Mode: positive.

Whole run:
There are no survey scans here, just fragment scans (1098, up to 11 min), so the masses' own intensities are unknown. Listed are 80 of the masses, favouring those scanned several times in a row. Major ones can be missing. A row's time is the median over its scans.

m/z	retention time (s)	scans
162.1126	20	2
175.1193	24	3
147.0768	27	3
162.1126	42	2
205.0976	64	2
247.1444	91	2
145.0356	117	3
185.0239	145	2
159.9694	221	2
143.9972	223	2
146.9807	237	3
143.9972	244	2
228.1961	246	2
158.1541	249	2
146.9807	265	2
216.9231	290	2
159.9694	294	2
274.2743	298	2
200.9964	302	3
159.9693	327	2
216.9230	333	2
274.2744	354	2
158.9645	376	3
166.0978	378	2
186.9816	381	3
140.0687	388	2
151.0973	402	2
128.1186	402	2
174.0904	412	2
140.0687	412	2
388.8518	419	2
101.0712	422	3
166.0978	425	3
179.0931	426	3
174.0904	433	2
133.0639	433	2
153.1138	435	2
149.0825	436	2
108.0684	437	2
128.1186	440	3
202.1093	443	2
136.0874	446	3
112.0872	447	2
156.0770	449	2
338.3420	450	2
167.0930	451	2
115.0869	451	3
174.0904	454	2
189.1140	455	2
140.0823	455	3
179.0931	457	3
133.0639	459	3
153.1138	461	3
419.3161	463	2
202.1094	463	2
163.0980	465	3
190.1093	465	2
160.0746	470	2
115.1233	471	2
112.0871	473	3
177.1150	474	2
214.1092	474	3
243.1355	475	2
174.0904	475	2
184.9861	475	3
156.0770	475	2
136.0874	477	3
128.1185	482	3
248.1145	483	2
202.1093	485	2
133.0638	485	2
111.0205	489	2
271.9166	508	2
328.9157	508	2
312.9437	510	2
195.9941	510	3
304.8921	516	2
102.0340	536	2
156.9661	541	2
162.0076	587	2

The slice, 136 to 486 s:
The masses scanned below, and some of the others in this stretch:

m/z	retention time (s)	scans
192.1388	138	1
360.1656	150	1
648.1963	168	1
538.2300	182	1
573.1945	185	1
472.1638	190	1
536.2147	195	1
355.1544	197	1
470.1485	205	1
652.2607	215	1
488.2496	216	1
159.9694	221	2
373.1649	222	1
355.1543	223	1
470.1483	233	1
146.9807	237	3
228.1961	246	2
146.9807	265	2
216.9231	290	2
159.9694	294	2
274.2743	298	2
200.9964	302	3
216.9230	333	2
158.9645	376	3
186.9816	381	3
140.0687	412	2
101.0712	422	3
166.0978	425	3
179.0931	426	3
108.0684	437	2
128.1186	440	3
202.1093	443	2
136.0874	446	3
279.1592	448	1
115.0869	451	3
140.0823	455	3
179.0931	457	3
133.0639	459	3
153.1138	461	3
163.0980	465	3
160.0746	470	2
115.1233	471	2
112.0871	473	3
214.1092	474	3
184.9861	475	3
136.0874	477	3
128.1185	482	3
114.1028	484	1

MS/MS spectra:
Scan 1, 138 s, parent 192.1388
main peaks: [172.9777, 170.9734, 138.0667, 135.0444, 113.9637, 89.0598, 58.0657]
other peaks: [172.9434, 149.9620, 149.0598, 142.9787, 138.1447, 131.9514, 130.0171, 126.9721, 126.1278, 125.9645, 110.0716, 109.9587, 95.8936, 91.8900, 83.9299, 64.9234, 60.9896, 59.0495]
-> Low-mass fragments fit 126.1278 C8H16N+, 59.0495 C3H7O+, 58.0657 C3H8N+.

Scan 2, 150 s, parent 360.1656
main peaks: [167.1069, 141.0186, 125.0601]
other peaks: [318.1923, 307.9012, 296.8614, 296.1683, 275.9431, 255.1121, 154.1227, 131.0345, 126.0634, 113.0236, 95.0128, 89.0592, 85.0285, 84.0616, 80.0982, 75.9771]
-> The ion is C16H26NO8+.
Assigned peaks:
167.1069 C10H15O2+
154.1227 C9H16NO+
141.0186 C6H5O4+
131.0345 C5H7O4+
125.0601 C7H9O2+
113.0236 C5H5O3+
95.0128 C5H3O2+
89.0592 C4H9O2+
85.0285 C4H5O2+

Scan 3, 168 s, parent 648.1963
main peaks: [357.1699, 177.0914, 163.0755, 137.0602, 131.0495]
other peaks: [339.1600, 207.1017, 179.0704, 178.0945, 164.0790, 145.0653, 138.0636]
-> Best ion formula, uncertain: C27H38NO15S+.
Assigned peaks:
357.1699 C21H25O5+
339.1600 C21H23O4+
207.1017 C12H15O3+
179.0704 C10H11O3+
177.0914 C11H13O2+
163.0755 C10H11O2+
145.0653 C10H9O+
137.0602 C8H9O2+
131.0495 C9H7O+

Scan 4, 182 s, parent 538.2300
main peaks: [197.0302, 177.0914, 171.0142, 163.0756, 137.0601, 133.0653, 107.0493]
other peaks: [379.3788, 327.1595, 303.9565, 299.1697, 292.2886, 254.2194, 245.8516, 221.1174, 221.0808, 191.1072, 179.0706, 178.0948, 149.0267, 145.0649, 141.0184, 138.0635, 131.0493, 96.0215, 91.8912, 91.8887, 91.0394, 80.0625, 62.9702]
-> Low-mass fragments fit 141.0184 C6H5O4+, 137.0601 C8H9O2+, 107.0493 C7H7O+. Candidate ion formulas, none certain: C26H36NO11+, score 0.34.

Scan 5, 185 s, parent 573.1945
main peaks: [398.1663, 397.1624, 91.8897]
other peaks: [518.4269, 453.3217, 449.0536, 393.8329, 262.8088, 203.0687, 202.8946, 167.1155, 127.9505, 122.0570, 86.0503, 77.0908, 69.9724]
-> Best ion formula, uncertain: C27H34NaO12+.
Assigned peaks:
397.1624 C21H26NaO6+
203.0687 C10H12NaO3+

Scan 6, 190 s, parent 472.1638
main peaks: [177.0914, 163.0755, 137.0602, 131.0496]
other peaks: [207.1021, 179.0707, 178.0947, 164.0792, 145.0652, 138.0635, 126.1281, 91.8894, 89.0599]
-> Ion C21H30NO9S+, likely [M+NH4]+ of C21H26O9S; structure open. Likely class: Diarylheptanoids.
Candidates for C21H26O9S [M+NH4]+, with the chance of each:
COc1cc(CCC(=O)CC(O)CCc2ccc(OS(=O)(=O)O)c(OC)c2)ccc1O (in silico) 0.17
none of these 0.83
Assigned peaks:
207.1021 C12H15O3+
179.0707 C10H11O3+
177.0914 C11H13O2+
163.0755 C10H11O2+
145.0652 C10H9O+
137.0602 C8H9O2+
131.0496 C9H7O+
89.0599 C4H9O2+

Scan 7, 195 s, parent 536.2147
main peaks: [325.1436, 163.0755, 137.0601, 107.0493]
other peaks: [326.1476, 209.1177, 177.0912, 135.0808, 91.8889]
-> Low-mass fragments fit 137.0601 C8H9O2+, 135.0808 C9H11O+, 107.0493 C7H7O+. Candidate ion formulas, none certain: C26H34NO11+, score 0.15.

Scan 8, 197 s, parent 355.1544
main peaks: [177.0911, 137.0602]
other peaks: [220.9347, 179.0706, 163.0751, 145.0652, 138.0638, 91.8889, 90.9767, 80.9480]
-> The ion is C21H23O5+.
Assigned peaks:
179.0706 C10H11O3+
177.0911 C11H13O2+
163.0751 C10H11O2+
145.0652 C10H9O+
137.0602 C8H9O2+

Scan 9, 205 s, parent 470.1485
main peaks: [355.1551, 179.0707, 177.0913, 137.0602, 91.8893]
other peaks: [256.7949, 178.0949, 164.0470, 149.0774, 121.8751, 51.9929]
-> Ion C21H28NO9S+, likely [M+NH4]+ of C21H24O9S; structure open. Likely class: Diarylheptanoids.
Candidates for C21H24O9S [M+NH4]+, with the chance of each:
COc1cc(CCC(=O)CC(=O)CCc2ccc(OS(=O)(=O)O)c(OC)c2)ccc1O (in silico) 0.13
none of these 0.87
Assigned peaks:
179.0707 C10H11O3+
177.0913 C11H13O2+
164.0470 C9H8O3+•
137.0602 C8H9O2+

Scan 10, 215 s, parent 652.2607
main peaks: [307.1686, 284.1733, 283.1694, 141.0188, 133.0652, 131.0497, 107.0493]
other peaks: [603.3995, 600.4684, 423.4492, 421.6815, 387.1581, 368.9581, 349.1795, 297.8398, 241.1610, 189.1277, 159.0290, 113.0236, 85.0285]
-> Low-mass fragments fit 159.0290 C6H7O5+, 141.0188 C6H5O4+, 113.0236 C5H5O3+, 107.0493 C7H7O+, 85.0285 C4H5O2+.

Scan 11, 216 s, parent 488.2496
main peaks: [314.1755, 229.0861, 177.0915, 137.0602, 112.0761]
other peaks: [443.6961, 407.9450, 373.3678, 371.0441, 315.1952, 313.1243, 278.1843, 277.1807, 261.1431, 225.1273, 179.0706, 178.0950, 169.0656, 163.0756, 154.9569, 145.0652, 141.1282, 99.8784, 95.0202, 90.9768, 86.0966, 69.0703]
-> Best ion formula, uncertain: C23H38NO10+.
Assigned peaks:
315.1952 C20H27O3+
277.1807 C17H25O3+
229.0861 C14H13O3+
225.1273 C16H17O+
179.0706 C10H11O3+
177.0915 C11H13O2+
169.0656 C12H9O+
163.0756 C10H11O2+
145.0652 C10H9O+
141.1282 C9H17O+
137.0602 C8H9O2+
69.0703 C5H9+

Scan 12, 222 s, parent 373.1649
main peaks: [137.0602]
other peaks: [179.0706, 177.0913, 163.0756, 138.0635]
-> Tentatively Tetrahydrocurcumin, COc1cc(CCC(=O)CC(=O)CCc2ccc(O)c(OC)c2)ccc1O or a related isomer (C21H24O6, [M+H]+). Likely class: Diarylheptanoids.
Candidates for C21H24O6 [M+H]+, with the chance of each:
Tetrahydrocurcumin, COc1cc(CCC(=O)CC(=O)CCc2ccc(O)c(OC)c2)ccc1O 0.26
5-hydroxy-1,7-bis(3-hydroxy-4-methoxyphenyl)hept-4-en-3-one, COc1ccc(CCC(=O)C=C(O)CCc2ccc(OC)c(O)c2)cc1O 0.10
COc1ccc(CCC(=O)CC(=O)CCc2ccc(O)c(OC)c2)cc1O 0.09
1,7-bis(5-hydroxy-2-methoxyphenyl)heptane-3,5-dione, COc1ccc(O)cc1CCC(=O)CC(=O)CCc1cc(O)ccc1OC 0.04
none of these 0.51
Assigned peaks:
179.0706 C10H11O3+
177.0913 C11H13O2+
163.0756 C10H11O2+
137.0602 C8H9O2+

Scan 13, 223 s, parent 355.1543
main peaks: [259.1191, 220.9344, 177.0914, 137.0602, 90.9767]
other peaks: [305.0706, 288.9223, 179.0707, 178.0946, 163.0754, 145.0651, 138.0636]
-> The ion is C21H23O5+. Another ion of the same compound would help confirm this.
Assigned peaks:
179.0707 C10H11O3+
177.0914 C11H13O2+
163.0754 C10H11O2+
145.0651 C10H9O+
137.0602 C8H9O2+

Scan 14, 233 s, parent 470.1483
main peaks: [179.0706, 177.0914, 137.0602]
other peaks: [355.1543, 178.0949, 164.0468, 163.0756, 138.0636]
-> Ion C21H28NO9S+, likely [M+NH4]+ of C21H24O9S; structure open. Likely class: Diarylheptanoids.
Candidates for C21H24O9S [M+NH4]+, with the chance of each:
COc1cc(CCC(=O)CC(=O)CCc2ccc(OS(=O)(=O)O)c(OC)c2)ccc1O (in silico) 0.13
none of these 0.87
Assigned peaks:
179.0706 C10H11O3+
177.0914 C11H13O2+
163.0756 C10H11O2+
137.0602 C8H9O2+

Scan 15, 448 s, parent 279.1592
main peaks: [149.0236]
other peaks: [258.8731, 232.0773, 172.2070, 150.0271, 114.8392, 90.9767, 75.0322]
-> Ion C16H23O4+, likely [M+H]+ of C16H22O4; structure open. Likely class: Benzene and substituted derivatives.
Assigned peaks:
149.0236 C8H5O3+

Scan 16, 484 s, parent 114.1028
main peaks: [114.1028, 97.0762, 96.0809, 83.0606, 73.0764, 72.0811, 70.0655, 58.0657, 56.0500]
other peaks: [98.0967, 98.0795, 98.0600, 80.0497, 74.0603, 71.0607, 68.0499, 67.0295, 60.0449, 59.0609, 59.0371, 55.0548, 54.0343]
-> The ion is C5H12N3+.
Assigned peaks:
114.1028 precursor
97.0762 C5H9N2+ (NH3 lost)
83.0606 C4H7N2+ (CH5N lost)
73.0764 C3H9N2+ (C2H3N lost)
72.0811 C4H10N+ (CH2N2 lost)
71.0607 C3H7N2+ (C2H5N lost)
70.0655 C4H8N+ (CH4N2 lost)
68.0499 C4H6N+ (CH6N2 lost)
59.0609 C2H7N2+ (C3H5N lost)
58.0657 C3H8N+ (C2H4N2 lost)
56.0500 C3H6N+ (C2H6N2 lost)
55.0548 C4H7+ (CH5N3 lost)
54.0343 C3H4N+ (C2H8N2 lost)

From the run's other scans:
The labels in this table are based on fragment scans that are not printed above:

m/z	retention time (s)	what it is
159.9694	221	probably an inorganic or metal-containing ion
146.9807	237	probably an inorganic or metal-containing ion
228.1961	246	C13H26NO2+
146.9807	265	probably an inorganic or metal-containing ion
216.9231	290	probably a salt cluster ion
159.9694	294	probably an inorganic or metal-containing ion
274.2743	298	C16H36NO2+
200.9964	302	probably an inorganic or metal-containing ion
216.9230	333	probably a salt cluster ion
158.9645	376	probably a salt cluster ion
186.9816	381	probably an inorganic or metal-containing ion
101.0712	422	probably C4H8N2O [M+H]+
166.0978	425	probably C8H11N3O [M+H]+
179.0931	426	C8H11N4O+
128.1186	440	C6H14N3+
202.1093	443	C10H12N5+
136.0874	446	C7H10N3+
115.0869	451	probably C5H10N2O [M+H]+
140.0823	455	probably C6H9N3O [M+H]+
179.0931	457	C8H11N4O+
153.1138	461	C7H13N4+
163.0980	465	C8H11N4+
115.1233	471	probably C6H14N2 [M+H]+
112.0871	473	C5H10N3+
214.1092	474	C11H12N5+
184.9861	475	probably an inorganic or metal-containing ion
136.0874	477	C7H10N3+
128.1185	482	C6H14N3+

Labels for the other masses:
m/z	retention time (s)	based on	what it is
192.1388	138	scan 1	no label
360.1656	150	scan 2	C16H26NO8+
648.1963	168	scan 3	tentatively C27H38NO15S+
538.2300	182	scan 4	no label
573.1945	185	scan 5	tentatively C27H34NaO12+
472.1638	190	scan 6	probably C21H26O9S [M+NH4]+
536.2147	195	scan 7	no label
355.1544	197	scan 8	C21H23O5+
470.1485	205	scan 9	probably C21H24O9S [M+NH4]+
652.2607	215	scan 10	no label
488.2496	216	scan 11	tentatively C23H38NO10+
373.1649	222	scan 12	tentatively Tetrahydrocurcumin or an isomer, C21H24O6 [M+H]+
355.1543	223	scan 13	probably C21H23O5+
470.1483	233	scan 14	probably C21H24O9S [M+NH4]+
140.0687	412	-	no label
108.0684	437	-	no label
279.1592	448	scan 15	probably C16H22O4 [M+H]+
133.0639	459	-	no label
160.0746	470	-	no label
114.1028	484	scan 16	C5H12N3+